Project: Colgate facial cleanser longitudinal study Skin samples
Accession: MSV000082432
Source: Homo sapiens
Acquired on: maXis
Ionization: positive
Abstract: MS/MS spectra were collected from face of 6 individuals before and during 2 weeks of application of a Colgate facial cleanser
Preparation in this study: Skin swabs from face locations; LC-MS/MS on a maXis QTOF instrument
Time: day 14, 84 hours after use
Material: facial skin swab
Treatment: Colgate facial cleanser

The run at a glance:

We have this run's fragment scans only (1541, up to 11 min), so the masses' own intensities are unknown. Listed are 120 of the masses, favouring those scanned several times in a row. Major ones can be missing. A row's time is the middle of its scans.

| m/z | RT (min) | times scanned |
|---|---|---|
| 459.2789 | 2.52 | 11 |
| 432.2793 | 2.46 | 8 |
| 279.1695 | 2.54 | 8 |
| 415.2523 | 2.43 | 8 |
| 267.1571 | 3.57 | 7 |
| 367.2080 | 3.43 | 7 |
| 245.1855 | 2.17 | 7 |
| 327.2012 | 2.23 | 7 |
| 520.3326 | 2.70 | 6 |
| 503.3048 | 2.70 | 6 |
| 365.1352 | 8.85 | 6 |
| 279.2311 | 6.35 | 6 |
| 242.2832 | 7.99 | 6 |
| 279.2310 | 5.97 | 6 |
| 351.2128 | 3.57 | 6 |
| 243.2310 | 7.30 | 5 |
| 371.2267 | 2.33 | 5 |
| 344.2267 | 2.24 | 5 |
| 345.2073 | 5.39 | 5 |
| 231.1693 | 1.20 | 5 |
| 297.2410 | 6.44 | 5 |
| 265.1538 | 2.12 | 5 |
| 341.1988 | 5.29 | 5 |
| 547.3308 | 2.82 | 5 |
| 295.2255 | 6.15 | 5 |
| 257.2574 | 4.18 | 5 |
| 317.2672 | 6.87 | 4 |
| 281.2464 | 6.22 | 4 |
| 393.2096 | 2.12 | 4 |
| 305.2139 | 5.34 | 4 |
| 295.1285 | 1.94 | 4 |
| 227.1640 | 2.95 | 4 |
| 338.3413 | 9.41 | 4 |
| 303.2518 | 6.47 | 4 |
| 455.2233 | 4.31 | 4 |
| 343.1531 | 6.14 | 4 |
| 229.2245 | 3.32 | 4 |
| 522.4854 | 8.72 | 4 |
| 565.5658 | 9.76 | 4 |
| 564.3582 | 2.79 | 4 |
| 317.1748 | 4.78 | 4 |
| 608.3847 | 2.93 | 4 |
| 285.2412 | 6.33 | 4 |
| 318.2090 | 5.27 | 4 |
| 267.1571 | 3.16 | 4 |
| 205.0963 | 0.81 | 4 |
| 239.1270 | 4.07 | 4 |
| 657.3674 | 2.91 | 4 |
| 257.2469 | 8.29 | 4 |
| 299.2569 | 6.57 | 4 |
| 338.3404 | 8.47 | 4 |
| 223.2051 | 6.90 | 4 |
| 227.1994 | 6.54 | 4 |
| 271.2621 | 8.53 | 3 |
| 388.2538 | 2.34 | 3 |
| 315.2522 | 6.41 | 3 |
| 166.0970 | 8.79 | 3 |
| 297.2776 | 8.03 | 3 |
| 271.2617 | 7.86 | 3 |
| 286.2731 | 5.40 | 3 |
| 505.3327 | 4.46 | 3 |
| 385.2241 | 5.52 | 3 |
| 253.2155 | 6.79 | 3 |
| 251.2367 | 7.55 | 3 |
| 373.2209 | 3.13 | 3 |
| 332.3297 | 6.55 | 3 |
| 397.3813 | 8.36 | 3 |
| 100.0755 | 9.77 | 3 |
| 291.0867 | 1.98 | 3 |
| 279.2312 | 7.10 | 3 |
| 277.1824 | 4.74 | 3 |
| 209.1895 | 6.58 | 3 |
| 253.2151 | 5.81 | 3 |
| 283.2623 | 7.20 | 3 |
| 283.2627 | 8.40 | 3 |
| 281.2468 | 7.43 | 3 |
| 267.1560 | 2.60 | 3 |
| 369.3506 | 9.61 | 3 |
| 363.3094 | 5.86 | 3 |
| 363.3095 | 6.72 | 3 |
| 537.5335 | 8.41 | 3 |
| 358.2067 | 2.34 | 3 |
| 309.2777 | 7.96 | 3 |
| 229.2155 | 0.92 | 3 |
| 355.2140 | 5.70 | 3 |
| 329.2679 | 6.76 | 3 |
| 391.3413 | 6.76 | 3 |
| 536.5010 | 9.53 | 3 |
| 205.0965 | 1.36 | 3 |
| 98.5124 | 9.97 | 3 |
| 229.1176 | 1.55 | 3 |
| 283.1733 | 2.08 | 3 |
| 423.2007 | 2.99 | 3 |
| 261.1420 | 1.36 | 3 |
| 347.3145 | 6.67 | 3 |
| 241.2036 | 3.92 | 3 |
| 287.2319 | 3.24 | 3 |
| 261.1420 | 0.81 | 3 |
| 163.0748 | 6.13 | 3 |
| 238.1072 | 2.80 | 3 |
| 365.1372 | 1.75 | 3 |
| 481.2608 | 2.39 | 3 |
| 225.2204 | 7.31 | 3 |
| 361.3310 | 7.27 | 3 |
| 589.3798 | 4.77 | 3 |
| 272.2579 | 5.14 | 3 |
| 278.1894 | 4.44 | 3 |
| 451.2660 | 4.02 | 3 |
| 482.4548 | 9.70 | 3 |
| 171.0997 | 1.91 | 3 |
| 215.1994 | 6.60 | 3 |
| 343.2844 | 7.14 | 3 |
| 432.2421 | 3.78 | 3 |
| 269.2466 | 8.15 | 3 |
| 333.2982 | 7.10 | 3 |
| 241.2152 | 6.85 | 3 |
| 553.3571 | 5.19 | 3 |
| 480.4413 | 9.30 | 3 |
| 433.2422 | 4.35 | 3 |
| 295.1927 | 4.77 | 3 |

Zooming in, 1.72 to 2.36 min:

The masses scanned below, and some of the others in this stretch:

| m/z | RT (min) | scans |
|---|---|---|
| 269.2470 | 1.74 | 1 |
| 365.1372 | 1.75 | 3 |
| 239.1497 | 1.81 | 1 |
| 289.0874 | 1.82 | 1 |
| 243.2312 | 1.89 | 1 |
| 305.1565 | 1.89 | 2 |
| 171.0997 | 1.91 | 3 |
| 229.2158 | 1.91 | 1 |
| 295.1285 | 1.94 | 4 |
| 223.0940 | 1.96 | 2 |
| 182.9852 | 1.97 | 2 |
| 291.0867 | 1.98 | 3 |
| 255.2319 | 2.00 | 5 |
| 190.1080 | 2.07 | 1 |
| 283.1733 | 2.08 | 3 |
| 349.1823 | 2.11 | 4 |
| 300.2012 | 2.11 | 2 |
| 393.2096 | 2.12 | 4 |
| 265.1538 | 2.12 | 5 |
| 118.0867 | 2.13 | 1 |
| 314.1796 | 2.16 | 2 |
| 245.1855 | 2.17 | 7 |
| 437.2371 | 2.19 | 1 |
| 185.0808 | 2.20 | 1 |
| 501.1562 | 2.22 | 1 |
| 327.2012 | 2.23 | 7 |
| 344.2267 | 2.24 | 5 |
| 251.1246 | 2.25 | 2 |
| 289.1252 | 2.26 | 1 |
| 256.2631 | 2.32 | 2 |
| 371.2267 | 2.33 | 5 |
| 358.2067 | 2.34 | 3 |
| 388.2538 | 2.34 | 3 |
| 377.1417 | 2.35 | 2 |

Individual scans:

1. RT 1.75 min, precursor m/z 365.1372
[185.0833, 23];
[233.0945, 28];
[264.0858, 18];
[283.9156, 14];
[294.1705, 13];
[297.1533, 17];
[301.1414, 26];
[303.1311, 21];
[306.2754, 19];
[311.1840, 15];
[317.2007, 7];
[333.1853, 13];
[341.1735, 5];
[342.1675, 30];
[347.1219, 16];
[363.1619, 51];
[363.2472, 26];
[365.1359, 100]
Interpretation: Best ion formula, uncertain: C20H22NaO5+. This ion alone may not settle the call. Much of the strong signal is not assigned to this ion.

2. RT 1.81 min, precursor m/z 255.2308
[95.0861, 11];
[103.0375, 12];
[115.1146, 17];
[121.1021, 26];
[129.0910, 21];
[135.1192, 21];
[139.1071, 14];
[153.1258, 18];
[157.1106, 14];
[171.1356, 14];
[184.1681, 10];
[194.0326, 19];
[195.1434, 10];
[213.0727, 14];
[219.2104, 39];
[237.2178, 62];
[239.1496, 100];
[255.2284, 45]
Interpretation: C16H31O2+; most likely C16H30O2 as [M+H]+. No structure assigned.

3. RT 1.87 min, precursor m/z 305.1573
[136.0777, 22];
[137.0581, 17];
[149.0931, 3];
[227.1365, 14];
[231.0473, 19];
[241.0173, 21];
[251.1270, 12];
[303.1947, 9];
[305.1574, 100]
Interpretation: Best ion formula, uncertain: C12H26NaO7+. This ion alone may not settle the call.

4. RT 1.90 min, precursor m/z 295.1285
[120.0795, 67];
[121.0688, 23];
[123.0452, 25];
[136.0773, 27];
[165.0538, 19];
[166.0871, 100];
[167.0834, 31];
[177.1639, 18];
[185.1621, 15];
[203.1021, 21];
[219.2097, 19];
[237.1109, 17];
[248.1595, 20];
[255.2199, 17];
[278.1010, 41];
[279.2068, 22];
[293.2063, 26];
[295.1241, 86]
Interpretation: Precursor loses NH3 to 278.1010, C5H7NO3 to 166.0871. Formula: undetermined. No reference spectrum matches.

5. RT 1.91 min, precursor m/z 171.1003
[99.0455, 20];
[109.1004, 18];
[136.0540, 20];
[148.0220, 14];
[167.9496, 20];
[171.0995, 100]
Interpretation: Best ion formula, uncertain: C7H16NaO3+. A better scan would help confirm this.

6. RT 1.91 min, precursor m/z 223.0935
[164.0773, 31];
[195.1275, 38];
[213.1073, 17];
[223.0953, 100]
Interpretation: Best ion formula, uncertain: C10H16NaO4+. A better scan would help confirm this.

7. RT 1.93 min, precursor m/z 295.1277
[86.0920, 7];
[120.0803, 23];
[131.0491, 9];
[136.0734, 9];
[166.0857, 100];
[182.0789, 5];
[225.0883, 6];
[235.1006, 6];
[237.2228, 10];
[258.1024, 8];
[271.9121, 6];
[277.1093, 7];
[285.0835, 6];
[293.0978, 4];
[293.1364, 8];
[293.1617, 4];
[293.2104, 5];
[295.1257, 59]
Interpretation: [M+H]+ of C14H18N2O5, probably Glutamylphenylalanine, NC(CCC(=O)NC(Cc1ccccc1)C(=O)O)C(=O)O. (p = 0.84). Class: Carboxylic acids and derivatives.
Peaks: m/z 120.0803 C8H10N+ phenylalanine immonium | m/z 131.0491 C9H7O+ | m/z 166.0857 C9H12NO2+ from *NC(Cc1ccccc1)C(=O)O | m/z 295.1257 C14H19N2O5+ precursor
Chance of each structure for C14H18N2O5 [M+H]+: Glutamylphenylalanine, NC(CCC(=O)NC(Cc1ccccc1)C(=O)O)C(=O)O, p=84% | not listed, p=16%

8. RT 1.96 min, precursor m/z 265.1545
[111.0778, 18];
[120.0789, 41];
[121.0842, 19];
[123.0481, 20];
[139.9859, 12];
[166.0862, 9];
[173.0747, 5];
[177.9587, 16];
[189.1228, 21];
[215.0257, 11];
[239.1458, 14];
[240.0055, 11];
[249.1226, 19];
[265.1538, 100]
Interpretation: Composition C14H21N2O3+; not identified further. A better scan would help confirm this.

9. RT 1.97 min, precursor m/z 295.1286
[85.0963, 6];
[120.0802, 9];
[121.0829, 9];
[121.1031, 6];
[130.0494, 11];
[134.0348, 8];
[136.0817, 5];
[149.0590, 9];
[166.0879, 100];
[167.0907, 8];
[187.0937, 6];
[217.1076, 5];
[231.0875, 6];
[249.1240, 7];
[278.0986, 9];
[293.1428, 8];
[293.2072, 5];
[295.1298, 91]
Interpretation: Composition C14H19N2O5+; not identified further.

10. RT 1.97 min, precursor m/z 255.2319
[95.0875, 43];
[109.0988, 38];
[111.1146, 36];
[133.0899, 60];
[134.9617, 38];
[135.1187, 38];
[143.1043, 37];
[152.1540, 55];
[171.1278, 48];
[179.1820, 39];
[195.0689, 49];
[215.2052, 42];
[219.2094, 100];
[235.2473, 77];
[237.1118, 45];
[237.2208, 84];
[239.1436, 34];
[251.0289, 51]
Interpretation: C16H31O2+; most likely C16H30O2 as [M+H]+. No structure assigned. Much of the strong signal is not assigned to this ion.

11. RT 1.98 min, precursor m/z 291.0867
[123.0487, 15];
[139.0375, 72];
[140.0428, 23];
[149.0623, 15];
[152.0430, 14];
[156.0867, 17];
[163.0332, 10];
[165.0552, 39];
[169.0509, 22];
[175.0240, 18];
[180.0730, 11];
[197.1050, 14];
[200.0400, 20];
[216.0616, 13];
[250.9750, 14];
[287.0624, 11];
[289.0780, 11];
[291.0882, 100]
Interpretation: C15H15O6+; most likely C15H14O6 as [M+H]+. No structure assigned.

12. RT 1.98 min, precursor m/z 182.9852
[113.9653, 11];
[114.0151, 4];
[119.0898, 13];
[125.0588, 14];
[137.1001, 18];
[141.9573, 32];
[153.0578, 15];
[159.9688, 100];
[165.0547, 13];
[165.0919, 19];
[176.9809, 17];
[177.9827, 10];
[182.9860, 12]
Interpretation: Reads as inorganic or metal-containing ion. (p = 0.80)

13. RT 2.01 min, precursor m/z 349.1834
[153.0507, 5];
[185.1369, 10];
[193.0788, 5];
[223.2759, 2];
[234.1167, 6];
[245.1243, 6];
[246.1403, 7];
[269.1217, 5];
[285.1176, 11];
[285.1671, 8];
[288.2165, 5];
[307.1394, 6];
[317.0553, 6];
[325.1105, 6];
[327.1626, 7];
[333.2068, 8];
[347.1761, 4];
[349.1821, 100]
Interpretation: Best ion formula, uncertain: C18H23F2N4O+. A better scan would help confirm this.

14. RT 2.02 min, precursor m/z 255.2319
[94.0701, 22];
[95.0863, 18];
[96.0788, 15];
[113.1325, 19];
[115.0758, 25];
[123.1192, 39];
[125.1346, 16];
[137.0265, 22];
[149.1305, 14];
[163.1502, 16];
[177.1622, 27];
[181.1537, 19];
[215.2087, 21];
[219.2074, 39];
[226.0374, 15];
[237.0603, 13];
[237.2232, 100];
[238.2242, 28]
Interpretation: C16H31O2+; most likely C16H30O2 as [M+H]+. No structure assigned.

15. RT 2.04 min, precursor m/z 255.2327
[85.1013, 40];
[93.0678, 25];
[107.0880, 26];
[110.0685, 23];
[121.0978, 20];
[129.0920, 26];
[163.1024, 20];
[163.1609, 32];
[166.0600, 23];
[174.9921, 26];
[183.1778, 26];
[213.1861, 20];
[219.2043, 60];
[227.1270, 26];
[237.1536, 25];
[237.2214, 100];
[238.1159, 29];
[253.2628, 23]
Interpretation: Precursor loses H2O to 237.2214, C3H6 to 213.1861. Low-mass fragments fit 129.0920 C7H13O2+, 85.1013 C6H13+. Formula: undetermined. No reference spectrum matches.

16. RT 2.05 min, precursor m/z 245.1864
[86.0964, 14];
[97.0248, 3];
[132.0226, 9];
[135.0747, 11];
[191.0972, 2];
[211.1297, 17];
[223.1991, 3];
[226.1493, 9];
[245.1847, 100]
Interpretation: Composition C12H25N2O3+; not identified further. A better scan would help confirm this.

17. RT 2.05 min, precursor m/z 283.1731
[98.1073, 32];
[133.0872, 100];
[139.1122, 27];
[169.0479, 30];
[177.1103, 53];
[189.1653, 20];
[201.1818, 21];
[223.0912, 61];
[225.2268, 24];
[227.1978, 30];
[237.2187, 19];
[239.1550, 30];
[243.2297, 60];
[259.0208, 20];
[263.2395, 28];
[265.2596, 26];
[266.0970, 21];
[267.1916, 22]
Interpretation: Composition C12H27O7+; not identified further. A better scan would help confirm this. Much of the strong signal is not assigned to this ion.

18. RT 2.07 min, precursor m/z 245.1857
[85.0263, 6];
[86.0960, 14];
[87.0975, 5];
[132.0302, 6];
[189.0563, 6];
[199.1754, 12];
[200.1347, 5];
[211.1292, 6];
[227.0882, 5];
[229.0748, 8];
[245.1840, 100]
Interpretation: C12H25N2O3+; most likely C12H24N2O3 as [M+H]+. No structure assigned.

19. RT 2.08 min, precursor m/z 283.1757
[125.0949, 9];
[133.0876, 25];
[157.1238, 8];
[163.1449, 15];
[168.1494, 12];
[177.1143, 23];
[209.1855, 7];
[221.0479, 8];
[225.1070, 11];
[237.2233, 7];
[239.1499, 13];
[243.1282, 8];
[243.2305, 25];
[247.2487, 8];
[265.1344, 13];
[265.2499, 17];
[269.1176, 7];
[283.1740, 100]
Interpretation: Composition C12H27O7+; not identified further. A better scan would help confirm this.

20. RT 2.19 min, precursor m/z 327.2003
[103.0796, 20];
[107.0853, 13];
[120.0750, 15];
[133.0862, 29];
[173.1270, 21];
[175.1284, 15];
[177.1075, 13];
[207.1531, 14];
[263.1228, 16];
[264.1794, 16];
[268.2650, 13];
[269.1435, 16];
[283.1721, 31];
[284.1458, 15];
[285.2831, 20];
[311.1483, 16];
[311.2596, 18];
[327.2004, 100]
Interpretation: Tentatively heptaethylene glycol, OCCOCCOCCOCCOCCOCCOCCO (C14H30O8, [M+H]+). Much of the strong signal is not assigned to this ion.

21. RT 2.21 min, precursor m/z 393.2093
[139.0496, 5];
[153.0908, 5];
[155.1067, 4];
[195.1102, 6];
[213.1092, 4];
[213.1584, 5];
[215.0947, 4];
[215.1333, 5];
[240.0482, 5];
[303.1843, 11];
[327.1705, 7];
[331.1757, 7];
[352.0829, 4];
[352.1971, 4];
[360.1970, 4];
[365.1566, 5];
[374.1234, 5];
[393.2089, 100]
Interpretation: Composition C16H34NaO9+; not identified further. This ion alone may not settle the call.

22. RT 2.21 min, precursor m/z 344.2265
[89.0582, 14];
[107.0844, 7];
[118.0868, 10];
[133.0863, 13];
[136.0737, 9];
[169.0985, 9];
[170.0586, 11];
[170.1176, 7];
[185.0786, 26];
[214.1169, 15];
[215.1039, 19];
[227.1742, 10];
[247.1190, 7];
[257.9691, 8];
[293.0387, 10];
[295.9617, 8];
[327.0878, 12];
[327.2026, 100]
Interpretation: Appears at about the same time as scan 20, and the two masses fit one molecule, C14H30O8, as [M+H]+ there and [M+NH4]+ here. Tentatively heptaethylene glycol, OCCOCCOCCOCCOCCOCCOCCO (C14H30O8, [M+NH4]+). A better scan would help confirm this. (p = 0.57).
Peaks: m/z 89.0582 C4H9O2+ | m/z 107.0844 C8H11+ | m/z 133.0863 C6H13O3+ | m/z 170.1176 C9H16NO2+ | m/z 327.2026 C14H31O8+ (NH3 lost)
Chance of each structure for C14H30O8 [M+NH4]+: heptaethylene glycol, OCCOCCOCCOCCOCCOCCOCCO, p=57% | not listed, p=43%

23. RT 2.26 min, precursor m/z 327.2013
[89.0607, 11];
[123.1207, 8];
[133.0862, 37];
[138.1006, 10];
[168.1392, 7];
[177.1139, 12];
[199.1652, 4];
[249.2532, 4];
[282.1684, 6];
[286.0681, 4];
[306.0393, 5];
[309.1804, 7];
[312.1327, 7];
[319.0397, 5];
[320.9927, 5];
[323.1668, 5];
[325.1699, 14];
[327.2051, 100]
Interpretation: Low-mass fragments fit 168.1392 C10H18NO+, 89.0607 C4H9O2+. Formula: undetermined. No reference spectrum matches.

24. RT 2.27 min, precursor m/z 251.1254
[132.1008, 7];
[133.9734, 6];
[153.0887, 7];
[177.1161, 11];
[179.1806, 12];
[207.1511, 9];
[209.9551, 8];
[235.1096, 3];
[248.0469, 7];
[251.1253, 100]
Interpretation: Best ion formula, uncertain: C12H20NaO4+. A better scan would help confirm this.

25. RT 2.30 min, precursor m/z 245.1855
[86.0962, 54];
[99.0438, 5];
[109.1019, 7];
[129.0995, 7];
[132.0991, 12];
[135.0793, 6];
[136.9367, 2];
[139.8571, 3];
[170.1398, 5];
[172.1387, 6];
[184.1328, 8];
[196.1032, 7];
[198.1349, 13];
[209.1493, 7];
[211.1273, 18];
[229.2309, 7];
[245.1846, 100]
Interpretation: C12H25N2O3+; most likely C12H24N2O3 as [M+H]+. No structure assigned. (p = 0.90). Class: Carboxylic acids and derivatives.
Peaks: m/z 86.0962 C5H12N+ | m/z 99.0438 C5H7O2+ | m/z 109.1019 C8H13+ | m/z 135.0793 C9H11O+ | m/z 184.1328 C10H18NO2+ (C2H7NO lost) | m/z 245.1846 C12H25N2O3+ precursor
Chance of each structure for C12H24N2O3 [M+H]+: Leucylleucine, CC(C)CC(N)C(=O)NC(CC(C)C)C(=O)O, p=15% | H-Leu-Ile-OH, CCC(C)C(NC(=O)C(N)CC(C)C)C(=O)O, p=5% | not listed, p=80%

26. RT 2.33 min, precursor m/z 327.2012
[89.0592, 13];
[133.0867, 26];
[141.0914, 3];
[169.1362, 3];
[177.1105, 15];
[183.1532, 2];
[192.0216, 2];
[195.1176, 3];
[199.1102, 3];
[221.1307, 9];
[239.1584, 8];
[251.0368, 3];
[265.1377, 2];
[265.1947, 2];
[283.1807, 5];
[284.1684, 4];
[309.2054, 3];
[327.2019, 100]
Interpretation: [M+H]+ of C14H30O8, probably heptaethylene glycol, OCCOCCOCCOCCOCCOCCOCCO. (p = 0.84). Class: Organooxygen compounds.
Peaks: m/z 89.0592 C4H9O2+ from *CCOCCO | m/z 133.0867 C6H13O3+ from *CCOCCOCCO | m/z 141.0914 C8H13O2+ | m/z 177.1105 C8H17O4+ from *CCOCCOCCOCCO | m/z 327.2019 C14H31O8+ precursor
Chance of each structure for C14H30O8 [M+H]+: heptaethylene glycol, OCCOCCOCCOCCOCCOCCOCCO, p=84% | not listed, p=16%

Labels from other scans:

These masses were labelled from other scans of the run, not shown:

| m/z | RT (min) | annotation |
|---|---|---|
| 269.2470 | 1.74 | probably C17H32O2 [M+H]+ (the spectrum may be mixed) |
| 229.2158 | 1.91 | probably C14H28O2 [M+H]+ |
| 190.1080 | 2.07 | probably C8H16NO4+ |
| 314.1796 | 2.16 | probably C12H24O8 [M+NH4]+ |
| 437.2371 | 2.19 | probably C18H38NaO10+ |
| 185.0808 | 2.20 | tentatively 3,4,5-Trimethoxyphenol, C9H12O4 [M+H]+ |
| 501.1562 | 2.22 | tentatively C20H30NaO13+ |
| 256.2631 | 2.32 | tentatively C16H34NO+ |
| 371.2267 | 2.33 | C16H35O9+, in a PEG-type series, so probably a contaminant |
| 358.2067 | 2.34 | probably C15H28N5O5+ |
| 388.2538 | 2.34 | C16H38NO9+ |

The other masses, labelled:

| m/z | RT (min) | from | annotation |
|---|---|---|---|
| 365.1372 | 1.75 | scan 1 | tentatively C20H22NaO5+ (the spectrum may be mixed) |
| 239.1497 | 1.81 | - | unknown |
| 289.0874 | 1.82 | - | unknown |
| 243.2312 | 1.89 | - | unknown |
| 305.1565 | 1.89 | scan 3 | tentatively C12H26NaO7+ |
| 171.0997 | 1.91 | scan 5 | tentatively C7H16NaO3+ |
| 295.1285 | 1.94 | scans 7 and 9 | likely Glutamylphenylalanine, C14H18N2O5 [M+H]+ |
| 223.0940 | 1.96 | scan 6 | tentatively C10H16NaO4+ |
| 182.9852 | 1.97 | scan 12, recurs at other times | probably an inorganic or metal-containing ion (perhaps background, or a peak's tail) |
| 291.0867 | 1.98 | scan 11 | probably C15H14O6 [M+H]+ |
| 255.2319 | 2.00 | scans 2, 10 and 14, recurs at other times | probably C16H30O2 [M+H]+ (perhaps background, or a peak's tail) |
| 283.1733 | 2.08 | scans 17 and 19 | probably C12H27O7+ (the spectrum may be mixed), in a PEG-type series, so probably a contaminant |
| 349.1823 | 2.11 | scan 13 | tentatively C18H23F2N4O+ |
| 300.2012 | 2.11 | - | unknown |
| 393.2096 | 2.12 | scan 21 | probably C16H34NaO9+ |
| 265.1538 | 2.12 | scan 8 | probably C14H21N2O3+ |
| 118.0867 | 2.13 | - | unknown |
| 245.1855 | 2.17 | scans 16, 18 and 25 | probably C12H24N2O3 [M+H]+ |
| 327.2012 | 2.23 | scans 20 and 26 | likely heptaethylene glycol, C14H30O8 [M+H]+, usually a lab contaminant |
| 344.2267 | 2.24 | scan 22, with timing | probably [M+NH4]+ of the molecule that gives 327.2012 (likely heptaethylene glycol), usually a lab contaminant |
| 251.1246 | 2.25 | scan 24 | tentatively C12H20NaO4+ |
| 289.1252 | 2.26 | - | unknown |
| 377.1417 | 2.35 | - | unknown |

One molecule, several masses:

- At 2.23 min, 2 masses probably come from one molecule, likely heptaethylene glycol (C14H30O8), usually a lab contaminant: 327.2012 [M+H]+ and 344.2267 [M+NH4]+.